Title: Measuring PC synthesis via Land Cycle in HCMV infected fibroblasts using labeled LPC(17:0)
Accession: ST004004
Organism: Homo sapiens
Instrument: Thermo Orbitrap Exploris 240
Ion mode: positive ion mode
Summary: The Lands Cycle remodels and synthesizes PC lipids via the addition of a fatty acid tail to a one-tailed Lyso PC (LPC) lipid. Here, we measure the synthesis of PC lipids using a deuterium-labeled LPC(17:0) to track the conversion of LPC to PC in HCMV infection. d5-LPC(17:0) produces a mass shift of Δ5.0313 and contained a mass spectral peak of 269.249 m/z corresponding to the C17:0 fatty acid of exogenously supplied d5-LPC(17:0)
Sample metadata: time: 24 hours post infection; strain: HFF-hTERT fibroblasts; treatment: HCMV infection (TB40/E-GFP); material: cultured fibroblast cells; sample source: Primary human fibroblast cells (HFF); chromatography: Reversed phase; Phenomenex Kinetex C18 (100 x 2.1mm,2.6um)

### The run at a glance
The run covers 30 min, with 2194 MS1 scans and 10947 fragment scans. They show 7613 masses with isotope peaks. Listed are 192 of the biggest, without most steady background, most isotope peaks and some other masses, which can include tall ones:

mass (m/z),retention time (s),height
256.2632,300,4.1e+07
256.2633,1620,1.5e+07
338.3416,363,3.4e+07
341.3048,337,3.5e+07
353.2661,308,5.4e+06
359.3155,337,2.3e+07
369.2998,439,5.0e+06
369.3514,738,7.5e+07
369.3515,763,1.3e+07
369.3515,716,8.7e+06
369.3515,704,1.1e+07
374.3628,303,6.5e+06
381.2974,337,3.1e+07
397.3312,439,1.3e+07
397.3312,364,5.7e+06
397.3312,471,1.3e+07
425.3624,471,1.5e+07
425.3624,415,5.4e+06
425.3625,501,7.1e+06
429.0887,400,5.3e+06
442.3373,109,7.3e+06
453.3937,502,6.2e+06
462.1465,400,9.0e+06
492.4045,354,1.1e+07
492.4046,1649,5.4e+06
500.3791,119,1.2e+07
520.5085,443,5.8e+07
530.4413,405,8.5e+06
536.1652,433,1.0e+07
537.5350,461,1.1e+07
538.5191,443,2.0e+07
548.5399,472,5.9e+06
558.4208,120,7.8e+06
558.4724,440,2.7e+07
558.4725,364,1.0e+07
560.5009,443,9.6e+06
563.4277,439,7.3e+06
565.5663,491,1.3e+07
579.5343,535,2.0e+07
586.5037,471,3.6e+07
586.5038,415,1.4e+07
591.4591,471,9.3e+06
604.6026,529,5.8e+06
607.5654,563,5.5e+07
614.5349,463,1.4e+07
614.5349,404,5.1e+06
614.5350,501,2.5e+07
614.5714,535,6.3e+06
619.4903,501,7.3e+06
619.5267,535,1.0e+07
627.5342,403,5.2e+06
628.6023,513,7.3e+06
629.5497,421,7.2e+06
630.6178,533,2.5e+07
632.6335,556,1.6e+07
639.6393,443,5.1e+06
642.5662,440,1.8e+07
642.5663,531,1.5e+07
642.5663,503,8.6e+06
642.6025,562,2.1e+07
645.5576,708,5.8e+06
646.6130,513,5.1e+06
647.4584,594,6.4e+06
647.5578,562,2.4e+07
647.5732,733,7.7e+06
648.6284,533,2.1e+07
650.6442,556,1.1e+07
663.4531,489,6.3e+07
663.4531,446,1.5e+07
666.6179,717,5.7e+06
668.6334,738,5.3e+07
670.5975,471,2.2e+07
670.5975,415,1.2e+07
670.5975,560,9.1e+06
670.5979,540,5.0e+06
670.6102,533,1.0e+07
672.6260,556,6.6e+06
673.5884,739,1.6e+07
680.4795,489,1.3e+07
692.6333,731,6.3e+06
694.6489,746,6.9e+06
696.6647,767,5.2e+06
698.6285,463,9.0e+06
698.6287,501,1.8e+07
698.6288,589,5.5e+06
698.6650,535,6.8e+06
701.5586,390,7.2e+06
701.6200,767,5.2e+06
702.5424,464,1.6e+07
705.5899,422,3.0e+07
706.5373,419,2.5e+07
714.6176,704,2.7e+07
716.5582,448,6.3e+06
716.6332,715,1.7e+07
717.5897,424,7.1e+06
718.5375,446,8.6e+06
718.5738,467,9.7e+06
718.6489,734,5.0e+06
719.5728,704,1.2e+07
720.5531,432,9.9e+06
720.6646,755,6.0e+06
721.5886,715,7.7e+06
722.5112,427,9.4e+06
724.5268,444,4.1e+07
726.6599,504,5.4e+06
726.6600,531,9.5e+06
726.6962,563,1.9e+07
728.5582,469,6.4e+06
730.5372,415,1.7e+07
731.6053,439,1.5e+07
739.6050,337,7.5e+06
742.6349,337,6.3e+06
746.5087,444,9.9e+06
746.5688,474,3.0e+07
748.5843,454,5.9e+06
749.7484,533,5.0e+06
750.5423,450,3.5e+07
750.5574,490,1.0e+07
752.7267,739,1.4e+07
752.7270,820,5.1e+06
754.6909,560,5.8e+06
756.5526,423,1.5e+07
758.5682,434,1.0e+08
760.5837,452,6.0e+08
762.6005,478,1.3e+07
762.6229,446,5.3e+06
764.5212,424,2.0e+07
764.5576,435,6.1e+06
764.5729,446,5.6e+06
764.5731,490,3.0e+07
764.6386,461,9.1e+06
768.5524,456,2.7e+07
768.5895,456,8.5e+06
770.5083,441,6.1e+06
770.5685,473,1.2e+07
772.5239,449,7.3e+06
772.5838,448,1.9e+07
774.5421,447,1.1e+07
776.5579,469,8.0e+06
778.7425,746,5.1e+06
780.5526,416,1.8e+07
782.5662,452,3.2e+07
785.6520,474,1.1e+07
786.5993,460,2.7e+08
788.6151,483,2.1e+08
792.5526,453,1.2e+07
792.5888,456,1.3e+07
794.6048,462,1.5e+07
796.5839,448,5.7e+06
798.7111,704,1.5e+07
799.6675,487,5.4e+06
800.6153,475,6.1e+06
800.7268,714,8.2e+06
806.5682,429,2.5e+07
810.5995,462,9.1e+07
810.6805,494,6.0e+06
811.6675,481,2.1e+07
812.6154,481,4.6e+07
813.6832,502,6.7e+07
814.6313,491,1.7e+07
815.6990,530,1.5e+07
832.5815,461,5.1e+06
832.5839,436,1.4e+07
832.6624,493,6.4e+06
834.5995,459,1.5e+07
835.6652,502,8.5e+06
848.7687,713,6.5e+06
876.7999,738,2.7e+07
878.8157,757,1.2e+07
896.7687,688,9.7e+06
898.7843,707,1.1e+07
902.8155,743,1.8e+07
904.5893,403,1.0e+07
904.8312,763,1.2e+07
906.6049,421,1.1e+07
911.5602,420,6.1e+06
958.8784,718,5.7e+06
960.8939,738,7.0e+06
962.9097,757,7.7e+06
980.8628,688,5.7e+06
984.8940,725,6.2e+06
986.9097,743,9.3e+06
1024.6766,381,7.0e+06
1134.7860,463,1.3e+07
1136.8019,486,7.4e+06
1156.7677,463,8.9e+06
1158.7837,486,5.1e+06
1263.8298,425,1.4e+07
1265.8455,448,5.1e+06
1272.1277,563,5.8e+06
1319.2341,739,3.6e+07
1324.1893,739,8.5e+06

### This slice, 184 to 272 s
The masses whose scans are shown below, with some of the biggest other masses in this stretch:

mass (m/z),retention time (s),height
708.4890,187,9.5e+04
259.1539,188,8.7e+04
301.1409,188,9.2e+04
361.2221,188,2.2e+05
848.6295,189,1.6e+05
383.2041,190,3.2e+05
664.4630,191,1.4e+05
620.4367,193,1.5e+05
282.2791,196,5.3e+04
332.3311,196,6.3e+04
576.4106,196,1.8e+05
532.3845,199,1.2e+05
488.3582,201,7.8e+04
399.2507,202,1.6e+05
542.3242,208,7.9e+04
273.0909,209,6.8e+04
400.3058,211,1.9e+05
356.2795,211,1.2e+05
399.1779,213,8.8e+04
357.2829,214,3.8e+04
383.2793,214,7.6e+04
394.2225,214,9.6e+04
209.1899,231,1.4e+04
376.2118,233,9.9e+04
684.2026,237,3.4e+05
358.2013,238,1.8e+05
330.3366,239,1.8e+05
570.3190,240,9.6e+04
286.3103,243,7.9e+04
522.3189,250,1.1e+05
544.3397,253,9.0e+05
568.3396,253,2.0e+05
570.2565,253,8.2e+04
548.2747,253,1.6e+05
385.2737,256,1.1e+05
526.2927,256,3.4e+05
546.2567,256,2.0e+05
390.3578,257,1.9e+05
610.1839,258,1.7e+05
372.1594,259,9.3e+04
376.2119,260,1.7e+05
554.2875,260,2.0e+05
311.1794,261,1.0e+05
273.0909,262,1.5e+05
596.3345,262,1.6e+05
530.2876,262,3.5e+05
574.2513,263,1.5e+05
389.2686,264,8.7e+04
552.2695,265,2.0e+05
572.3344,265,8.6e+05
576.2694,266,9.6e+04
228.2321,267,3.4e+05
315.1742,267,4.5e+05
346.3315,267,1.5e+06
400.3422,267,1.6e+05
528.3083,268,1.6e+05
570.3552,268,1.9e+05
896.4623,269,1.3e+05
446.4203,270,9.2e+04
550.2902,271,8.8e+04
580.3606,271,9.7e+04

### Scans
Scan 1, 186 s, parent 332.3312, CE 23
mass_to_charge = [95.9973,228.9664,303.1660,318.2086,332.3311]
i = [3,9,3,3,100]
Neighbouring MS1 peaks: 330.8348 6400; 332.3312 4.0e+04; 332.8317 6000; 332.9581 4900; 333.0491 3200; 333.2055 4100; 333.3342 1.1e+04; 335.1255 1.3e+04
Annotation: Composition C23H42N+; not identified further. This scan alone may not settle the call.

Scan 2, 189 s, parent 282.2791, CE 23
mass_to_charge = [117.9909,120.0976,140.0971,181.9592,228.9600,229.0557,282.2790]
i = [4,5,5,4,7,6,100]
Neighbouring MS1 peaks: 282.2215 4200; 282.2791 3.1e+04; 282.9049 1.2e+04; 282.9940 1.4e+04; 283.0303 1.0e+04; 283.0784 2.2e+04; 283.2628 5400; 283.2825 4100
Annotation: Best ion formula, uncertain: C18H36NO+.

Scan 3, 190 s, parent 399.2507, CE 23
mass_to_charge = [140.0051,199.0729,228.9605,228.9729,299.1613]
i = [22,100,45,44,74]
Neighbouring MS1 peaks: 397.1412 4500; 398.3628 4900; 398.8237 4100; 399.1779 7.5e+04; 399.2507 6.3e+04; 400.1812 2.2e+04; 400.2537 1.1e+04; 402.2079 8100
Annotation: [M+H]+ of C18H39O7P; best candidate, uncertain: Tri(butoxyethyl)phosphate, CCCCOCCOP(=O)(OCCOCCCC)OCCOCCCC. This scan alone may not settle the call. (p = 0.61) The spectrum may be mixed.
Annotated peaks:
299.1613 = C12H28O6P+ loss of C6H12O
199.0729 = C6H16O5P+
Structure candidates for C18H39O7P [M+H]+, most likely first:
Tri(butoxyethyl)phosphate, CCCCOCCOP(=O)(OCCOCCCC)OCCOCCCC: 61%
tris[1-(2-methylpropoxy)ethyl] phosphate, CC(C)COC(C)OP(=O)(OC(C)OCC(C)C)OC(C)OCC(C)C: 5%
tris(1-propoxypropyl) phosphate, CCCOC(CC)OP(=O)(OC(CC)OCCC)OC(CC)OCCC: 3%
other: 31%

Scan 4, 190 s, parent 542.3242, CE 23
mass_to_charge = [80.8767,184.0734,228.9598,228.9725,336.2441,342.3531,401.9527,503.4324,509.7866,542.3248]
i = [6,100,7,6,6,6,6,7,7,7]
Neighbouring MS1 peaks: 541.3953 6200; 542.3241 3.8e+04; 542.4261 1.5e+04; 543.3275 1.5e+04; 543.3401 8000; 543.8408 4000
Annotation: Tentatively the lipid LPC 20:5 (C28H48NO7P, [M+H]+). (p = 0.52).
Annotated peaks:
542.3248 = C28H49NO7P+ (precursor)
184.0734 = C5H15NO4P+

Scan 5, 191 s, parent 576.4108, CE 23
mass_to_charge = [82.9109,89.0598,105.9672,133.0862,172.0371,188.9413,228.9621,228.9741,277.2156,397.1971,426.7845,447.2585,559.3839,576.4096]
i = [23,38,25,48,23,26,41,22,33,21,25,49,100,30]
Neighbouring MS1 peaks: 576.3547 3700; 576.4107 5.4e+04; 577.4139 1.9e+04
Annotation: [M+NH4]+ of C30H54O9; best candidate, uncertain: Anapoe-X-114, CC(C)(C)CC(C)(C)c1ccc(OCCOCCOCCOCCOCCOCCOCCOCCO)cc1. This scan alone may not settle the call. (p = 0.69).
Annotated peaks:
576.4096 = C30H58NO9+ (precursor)
559.3839 = C30H55O9+ loss of NH3
447.2585 = C22H39O9+ loss of C8H19N
277.2156 = C18H29O2+
172.0371 = C7H8O5+•
133.0862 = C6H13O3+
89.0598 = C4H9O2+
Structure candidates for C30H54O9 [M+NH4]+, most likely first:
Anapoe-X-114, CC(C)(C)CC(C)(C)c1ccc(OCCOCCOCCOCCOCCOCCOCCOCCO)cc1: 69%
CCCCCCCCc1ccc(OCCOCCOCCOCCOCCOCCOCCOCCO)cc1: 5%
other: 26%

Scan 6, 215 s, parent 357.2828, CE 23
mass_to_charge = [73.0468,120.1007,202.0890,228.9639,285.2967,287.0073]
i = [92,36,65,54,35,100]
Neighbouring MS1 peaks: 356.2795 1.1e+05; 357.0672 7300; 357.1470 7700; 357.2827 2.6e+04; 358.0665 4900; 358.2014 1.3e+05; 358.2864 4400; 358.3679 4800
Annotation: Best ion formula, uncertain: C20H38NO4+. What was isolated is the M+1 isotope of that ion.

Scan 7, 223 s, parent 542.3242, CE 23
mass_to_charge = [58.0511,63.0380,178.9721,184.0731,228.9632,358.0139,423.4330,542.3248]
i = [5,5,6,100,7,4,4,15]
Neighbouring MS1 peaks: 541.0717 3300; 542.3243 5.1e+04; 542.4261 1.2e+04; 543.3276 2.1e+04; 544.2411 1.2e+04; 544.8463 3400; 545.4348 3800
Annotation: Tentatively the lipid LPC 20:5 (C28H48NO7P, [M+H]+). (p = 0.57).
Annotated peaks:
542.3248 = C28H49NO7P+ (precursor)
184.0731 = C5H15NO4P+

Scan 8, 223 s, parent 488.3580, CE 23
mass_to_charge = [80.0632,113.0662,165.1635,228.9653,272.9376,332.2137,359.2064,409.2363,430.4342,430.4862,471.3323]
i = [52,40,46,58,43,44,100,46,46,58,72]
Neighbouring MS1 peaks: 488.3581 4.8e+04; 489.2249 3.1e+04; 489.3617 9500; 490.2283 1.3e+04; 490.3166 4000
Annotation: Best ion formula, uncertain: C26H50NO7+. This scan alone may not settle the call. Some main peaks are unassigned, so the spectrum may be mixed.

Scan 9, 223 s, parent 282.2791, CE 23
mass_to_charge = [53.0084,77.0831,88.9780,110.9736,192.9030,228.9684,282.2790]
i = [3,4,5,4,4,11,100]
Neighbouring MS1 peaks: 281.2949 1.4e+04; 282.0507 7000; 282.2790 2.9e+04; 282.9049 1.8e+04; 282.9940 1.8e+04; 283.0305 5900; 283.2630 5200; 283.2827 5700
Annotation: Best ion formula, uncertain: C18H36NO+. The spectrum may be mixed.

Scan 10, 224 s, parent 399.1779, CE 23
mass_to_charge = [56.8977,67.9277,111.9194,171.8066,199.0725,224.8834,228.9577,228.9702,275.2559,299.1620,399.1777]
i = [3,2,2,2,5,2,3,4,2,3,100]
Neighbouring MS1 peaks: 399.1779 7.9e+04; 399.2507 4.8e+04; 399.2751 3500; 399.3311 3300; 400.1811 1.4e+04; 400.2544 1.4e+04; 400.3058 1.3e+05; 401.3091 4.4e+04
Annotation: Best ion formula, uncertain: C21H28NaO6+. This scan alone may not settle the call.

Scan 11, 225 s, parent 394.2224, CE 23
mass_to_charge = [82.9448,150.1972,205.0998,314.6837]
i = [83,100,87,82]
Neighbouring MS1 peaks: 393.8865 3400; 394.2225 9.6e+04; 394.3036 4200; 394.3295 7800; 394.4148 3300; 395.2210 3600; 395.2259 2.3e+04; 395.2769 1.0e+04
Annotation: Best ion formula, uncertain: C21H32NO6+. This ion alone may not settle the call.

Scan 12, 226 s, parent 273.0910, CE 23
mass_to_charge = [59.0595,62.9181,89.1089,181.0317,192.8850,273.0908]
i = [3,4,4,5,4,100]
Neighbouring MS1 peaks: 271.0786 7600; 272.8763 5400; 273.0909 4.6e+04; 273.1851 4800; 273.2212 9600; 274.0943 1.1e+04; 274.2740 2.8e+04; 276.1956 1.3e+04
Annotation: Best ion formula, uncertain: C19H13O2+. This scan alone may not settle the call.

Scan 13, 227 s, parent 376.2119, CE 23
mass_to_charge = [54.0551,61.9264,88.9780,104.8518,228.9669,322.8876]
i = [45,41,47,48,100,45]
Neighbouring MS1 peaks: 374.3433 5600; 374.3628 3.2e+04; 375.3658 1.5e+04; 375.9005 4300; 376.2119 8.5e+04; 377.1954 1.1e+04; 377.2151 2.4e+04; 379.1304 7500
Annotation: Best ion formula, uncertain: C21H30NO5+. This scan alone may not settle the call. Some main peaks are unassigned, so the spectrum may be mixed.

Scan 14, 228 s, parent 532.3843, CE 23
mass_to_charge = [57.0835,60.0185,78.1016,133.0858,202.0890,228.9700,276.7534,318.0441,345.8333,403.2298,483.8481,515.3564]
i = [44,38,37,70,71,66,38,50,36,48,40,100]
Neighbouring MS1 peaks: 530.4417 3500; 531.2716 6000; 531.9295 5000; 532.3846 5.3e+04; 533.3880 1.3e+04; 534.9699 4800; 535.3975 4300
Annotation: Best ion formula, uncertain: C28H54NO8+. This scan alone may not settle the call. Some main peaks are unassigned, so the spectrum may be mixed.

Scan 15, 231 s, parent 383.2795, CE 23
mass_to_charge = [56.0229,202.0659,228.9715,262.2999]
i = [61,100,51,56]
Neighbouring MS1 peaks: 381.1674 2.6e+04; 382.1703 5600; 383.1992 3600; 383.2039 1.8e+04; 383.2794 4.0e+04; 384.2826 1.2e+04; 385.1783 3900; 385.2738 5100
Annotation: Best ion formula, uncertain: C22H39O5+. This scan alone may not settle the call.

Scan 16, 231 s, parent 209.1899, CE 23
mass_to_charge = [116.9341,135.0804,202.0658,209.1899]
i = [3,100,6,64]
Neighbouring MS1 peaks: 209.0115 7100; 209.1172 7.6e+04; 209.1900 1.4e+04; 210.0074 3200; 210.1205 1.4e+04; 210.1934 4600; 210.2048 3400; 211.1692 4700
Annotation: Composition C14H25O+; not identified further. This scan alone may not settle the call. The spectrum may be mixed.

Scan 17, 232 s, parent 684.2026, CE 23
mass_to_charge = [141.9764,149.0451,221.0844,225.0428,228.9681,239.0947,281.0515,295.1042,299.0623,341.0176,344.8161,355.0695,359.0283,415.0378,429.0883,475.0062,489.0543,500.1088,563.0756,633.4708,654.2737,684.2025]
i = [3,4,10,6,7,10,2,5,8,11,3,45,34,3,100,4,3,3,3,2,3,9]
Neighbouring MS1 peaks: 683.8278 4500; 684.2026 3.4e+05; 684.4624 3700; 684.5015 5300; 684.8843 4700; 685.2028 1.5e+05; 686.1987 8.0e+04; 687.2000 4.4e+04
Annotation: Reads as siloxane background ion. (p = 0.95)

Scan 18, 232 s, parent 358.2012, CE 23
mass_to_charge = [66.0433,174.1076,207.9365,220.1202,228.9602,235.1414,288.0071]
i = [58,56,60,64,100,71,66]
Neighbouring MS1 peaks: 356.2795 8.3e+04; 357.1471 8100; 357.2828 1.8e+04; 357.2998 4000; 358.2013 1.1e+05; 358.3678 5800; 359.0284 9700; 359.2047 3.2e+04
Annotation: Best ion formula, uncertain: C21H28NO4+. This scan alone may not settle the call.

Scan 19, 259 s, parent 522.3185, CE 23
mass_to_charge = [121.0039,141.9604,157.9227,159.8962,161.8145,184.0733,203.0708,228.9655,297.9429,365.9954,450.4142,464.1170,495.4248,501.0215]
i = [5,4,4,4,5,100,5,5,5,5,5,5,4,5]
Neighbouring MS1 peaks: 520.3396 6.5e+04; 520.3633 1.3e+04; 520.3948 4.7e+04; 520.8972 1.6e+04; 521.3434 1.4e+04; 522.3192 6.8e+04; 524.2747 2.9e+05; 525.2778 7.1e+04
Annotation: Best ion formula, uncertain: C25H49NO8P+. This scan alone may not settle the call. (p = 0.89).
Annotated peaks:
203.0708 = C12H11O3+
184.0733 = C5H15NO4P+
121.0039 = C3H6O3P+

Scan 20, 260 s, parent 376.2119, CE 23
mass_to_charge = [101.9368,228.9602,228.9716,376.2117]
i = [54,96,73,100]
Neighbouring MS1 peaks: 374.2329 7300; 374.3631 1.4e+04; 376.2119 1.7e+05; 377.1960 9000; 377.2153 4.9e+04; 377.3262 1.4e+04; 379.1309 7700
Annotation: Best ion formula, uncertain: C21H30NO5+. This ion alone may not settle the call. Some main peaks are unassigned, so the spectrum may be mixed.

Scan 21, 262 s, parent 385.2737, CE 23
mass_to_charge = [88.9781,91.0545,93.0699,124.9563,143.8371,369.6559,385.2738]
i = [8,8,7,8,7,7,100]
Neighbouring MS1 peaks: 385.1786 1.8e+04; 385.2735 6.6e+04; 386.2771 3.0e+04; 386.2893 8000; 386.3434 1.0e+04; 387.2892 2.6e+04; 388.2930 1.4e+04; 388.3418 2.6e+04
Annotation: Best ion formula, uncertain: C25H37O3+. This scan alone may not settle the call.

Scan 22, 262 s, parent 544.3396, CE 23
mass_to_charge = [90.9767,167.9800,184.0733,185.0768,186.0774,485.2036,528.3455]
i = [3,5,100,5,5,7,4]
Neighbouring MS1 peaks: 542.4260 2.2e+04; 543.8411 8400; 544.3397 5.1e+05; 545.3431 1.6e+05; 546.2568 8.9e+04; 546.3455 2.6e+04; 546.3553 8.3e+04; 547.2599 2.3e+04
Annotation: Tentatively the lipid LPC 20:4 (C28H50NO7P, [M+H]+). (p = 0.52).
Annotated peaks:
184.0733 = C5H15NO4P+

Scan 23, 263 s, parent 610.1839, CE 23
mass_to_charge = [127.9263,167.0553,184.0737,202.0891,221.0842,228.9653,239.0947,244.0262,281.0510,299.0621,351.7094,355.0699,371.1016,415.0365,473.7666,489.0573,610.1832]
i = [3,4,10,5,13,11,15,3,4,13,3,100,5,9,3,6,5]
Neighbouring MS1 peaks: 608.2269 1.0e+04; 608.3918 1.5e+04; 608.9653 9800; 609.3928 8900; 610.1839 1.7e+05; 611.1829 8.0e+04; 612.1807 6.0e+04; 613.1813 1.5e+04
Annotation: Reads as siloxane background ion. (p = 0.95)

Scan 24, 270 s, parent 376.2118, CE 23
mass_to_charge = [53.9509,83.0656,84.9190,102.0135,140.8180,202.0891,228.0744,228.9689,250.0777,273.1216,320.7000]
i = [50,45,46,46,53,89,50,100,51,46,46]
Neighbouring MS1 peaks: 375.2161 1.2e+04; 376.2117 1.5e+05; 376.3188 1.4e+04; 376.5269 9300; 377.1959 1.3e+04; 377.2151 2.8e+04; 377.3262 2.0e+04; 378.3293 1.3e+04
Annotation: Best ion formula, uncertain: C21H30NO5+. This scan alone may not settle the call. Some main peaks are unassigned, so the spectrum may be mixed.

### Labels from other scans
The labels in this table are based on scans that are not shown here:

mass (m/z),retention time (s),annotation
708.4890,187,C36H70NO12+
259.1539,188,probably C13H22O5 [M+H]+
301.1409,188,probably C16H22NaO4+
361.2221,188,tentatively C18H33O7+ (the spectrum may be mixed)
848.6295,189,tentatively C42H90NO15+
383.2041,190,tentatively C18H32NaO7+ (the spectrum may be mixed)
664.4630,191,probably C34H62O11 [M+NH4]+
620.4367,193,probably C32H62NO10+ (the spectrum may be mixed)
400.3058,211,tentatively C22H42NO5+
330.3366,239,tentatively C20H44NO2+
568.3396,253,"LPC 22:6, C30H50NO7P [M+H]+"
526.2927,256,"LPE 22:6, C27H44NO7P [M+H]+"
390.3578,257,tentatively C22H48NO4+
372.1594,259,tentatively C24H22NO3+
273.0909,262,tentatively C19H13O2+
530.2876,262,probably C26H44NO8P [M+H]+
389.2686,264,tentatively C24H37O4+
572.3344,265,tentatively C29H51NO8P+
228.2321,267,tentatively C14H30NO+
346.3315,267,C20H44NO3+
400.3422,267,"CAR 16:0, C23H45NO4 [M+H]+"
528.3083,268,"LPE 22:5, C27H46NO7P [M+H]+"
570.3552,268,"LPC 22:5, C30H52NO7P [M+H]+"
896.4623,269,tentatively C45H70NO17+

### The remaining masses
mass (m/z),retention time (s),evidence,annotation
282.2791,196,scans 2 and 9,tentatively C18H36NO+
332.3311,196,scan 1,probably C23H42N+
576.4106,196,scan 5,"tentatively Anapoe-X-114, C30H54O9 [M+NH4]+, usually a lab contaminant"
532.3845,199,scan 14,tentatively C28H54NO8+ (the spectrum may be mixed)
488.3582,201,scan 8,tentatively C26H50NO7+ (the spectrum may be mixed)
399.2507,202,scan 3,"tentatively Tri(butoxyethyl)phosphate, C18H39O7P [M+H]+ (the spectrum may be mixed), usually a lab contaminant"
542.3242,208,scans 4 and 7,"tentatively LPC 20:5, C28H48NO7P [M+H]+"
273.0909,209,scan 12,tentatively C19H13O2+
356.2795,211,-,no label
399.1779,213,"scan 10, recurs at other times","tentatively C21H28NaO6+ (perhaps background, or a peak's tail)"
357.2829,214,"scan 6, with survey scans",probably an isotope peak of 356.2795
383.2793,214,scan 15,tentatively C22H39O5+
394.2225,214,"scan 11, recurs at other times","tentatively C21H32NO6+ (perhaps background, or a peak's tail)"
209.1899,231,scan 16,probably C14H25O+ (the spectrum may be mixed)
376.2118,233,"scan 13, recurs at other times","tentatively C21H30NO5+ (the spectrum may be mixed) (perhaps background, or a peak's tail)"
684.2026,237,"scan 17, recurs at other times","probably a siloxane background ion (perhaps background, or a peak's tail)"
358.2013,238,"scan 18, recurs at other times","tentatively C21H28NO4+ (perhaps background, or a peak's tail)"
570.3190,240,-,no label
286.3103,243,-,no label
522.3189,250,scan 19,tentatively C25H49NO8P+
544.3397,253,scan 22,"tentatively LPC 20:4, C28H50NO7P [M+H]+"
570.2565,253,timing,probably [M+2Na-H]+ of the molecule that gives 526.2927 (LPE 22:6)
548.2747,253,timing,probably [M+Na]+ of the molecule that gives 526.2927 (LPE 22:6)
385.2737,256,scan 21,tentatively C25H37O3+
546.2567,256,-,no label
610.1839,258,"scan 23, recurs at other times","probably a siloxane background ion (perhaps background, or a peak's tail)"
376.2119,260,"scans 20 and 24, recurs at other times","tentatively C21H30NO5+ (the spectrum may be mixed) (perhaps background, or a peak's tail)"
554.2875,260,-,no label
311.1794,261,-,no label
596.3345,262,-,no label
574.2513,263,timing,probably [M+2Na-H]+ of the molecule that gives 530.2876 (C26H44NO8P)
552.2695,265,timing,probably [M+Na]+ of the molecule that gives 530.2876 (C26H44NO8P)
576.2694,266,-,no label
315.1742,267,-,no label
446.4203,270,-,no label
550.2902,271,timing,probably [M+Na]+ of the molecule that gives 528.3083 (LPE 22:5)
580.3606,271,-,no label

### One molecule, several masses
- At 256 s, 3 masses probably come from one molecule, LPE 22:6 (C27H44NO7P): 526.2927 [M+H]+, 548.2747 [M+Na]+ and 570.2565 [M+2Na-H]+.
- At 262 s, 3 masses probably come from one molecule, C26H44NO8P: 530.2876 [M+H]+, 552.2695 [M+Na]+ and 574.2513 [M+2Na-H]+.
- At 268 s, 2 masses probably come from one molecule, LPE 22:5 (C27H46NO7P): 528.3083 [M+H]+ and 550.2902 [M+Na]+.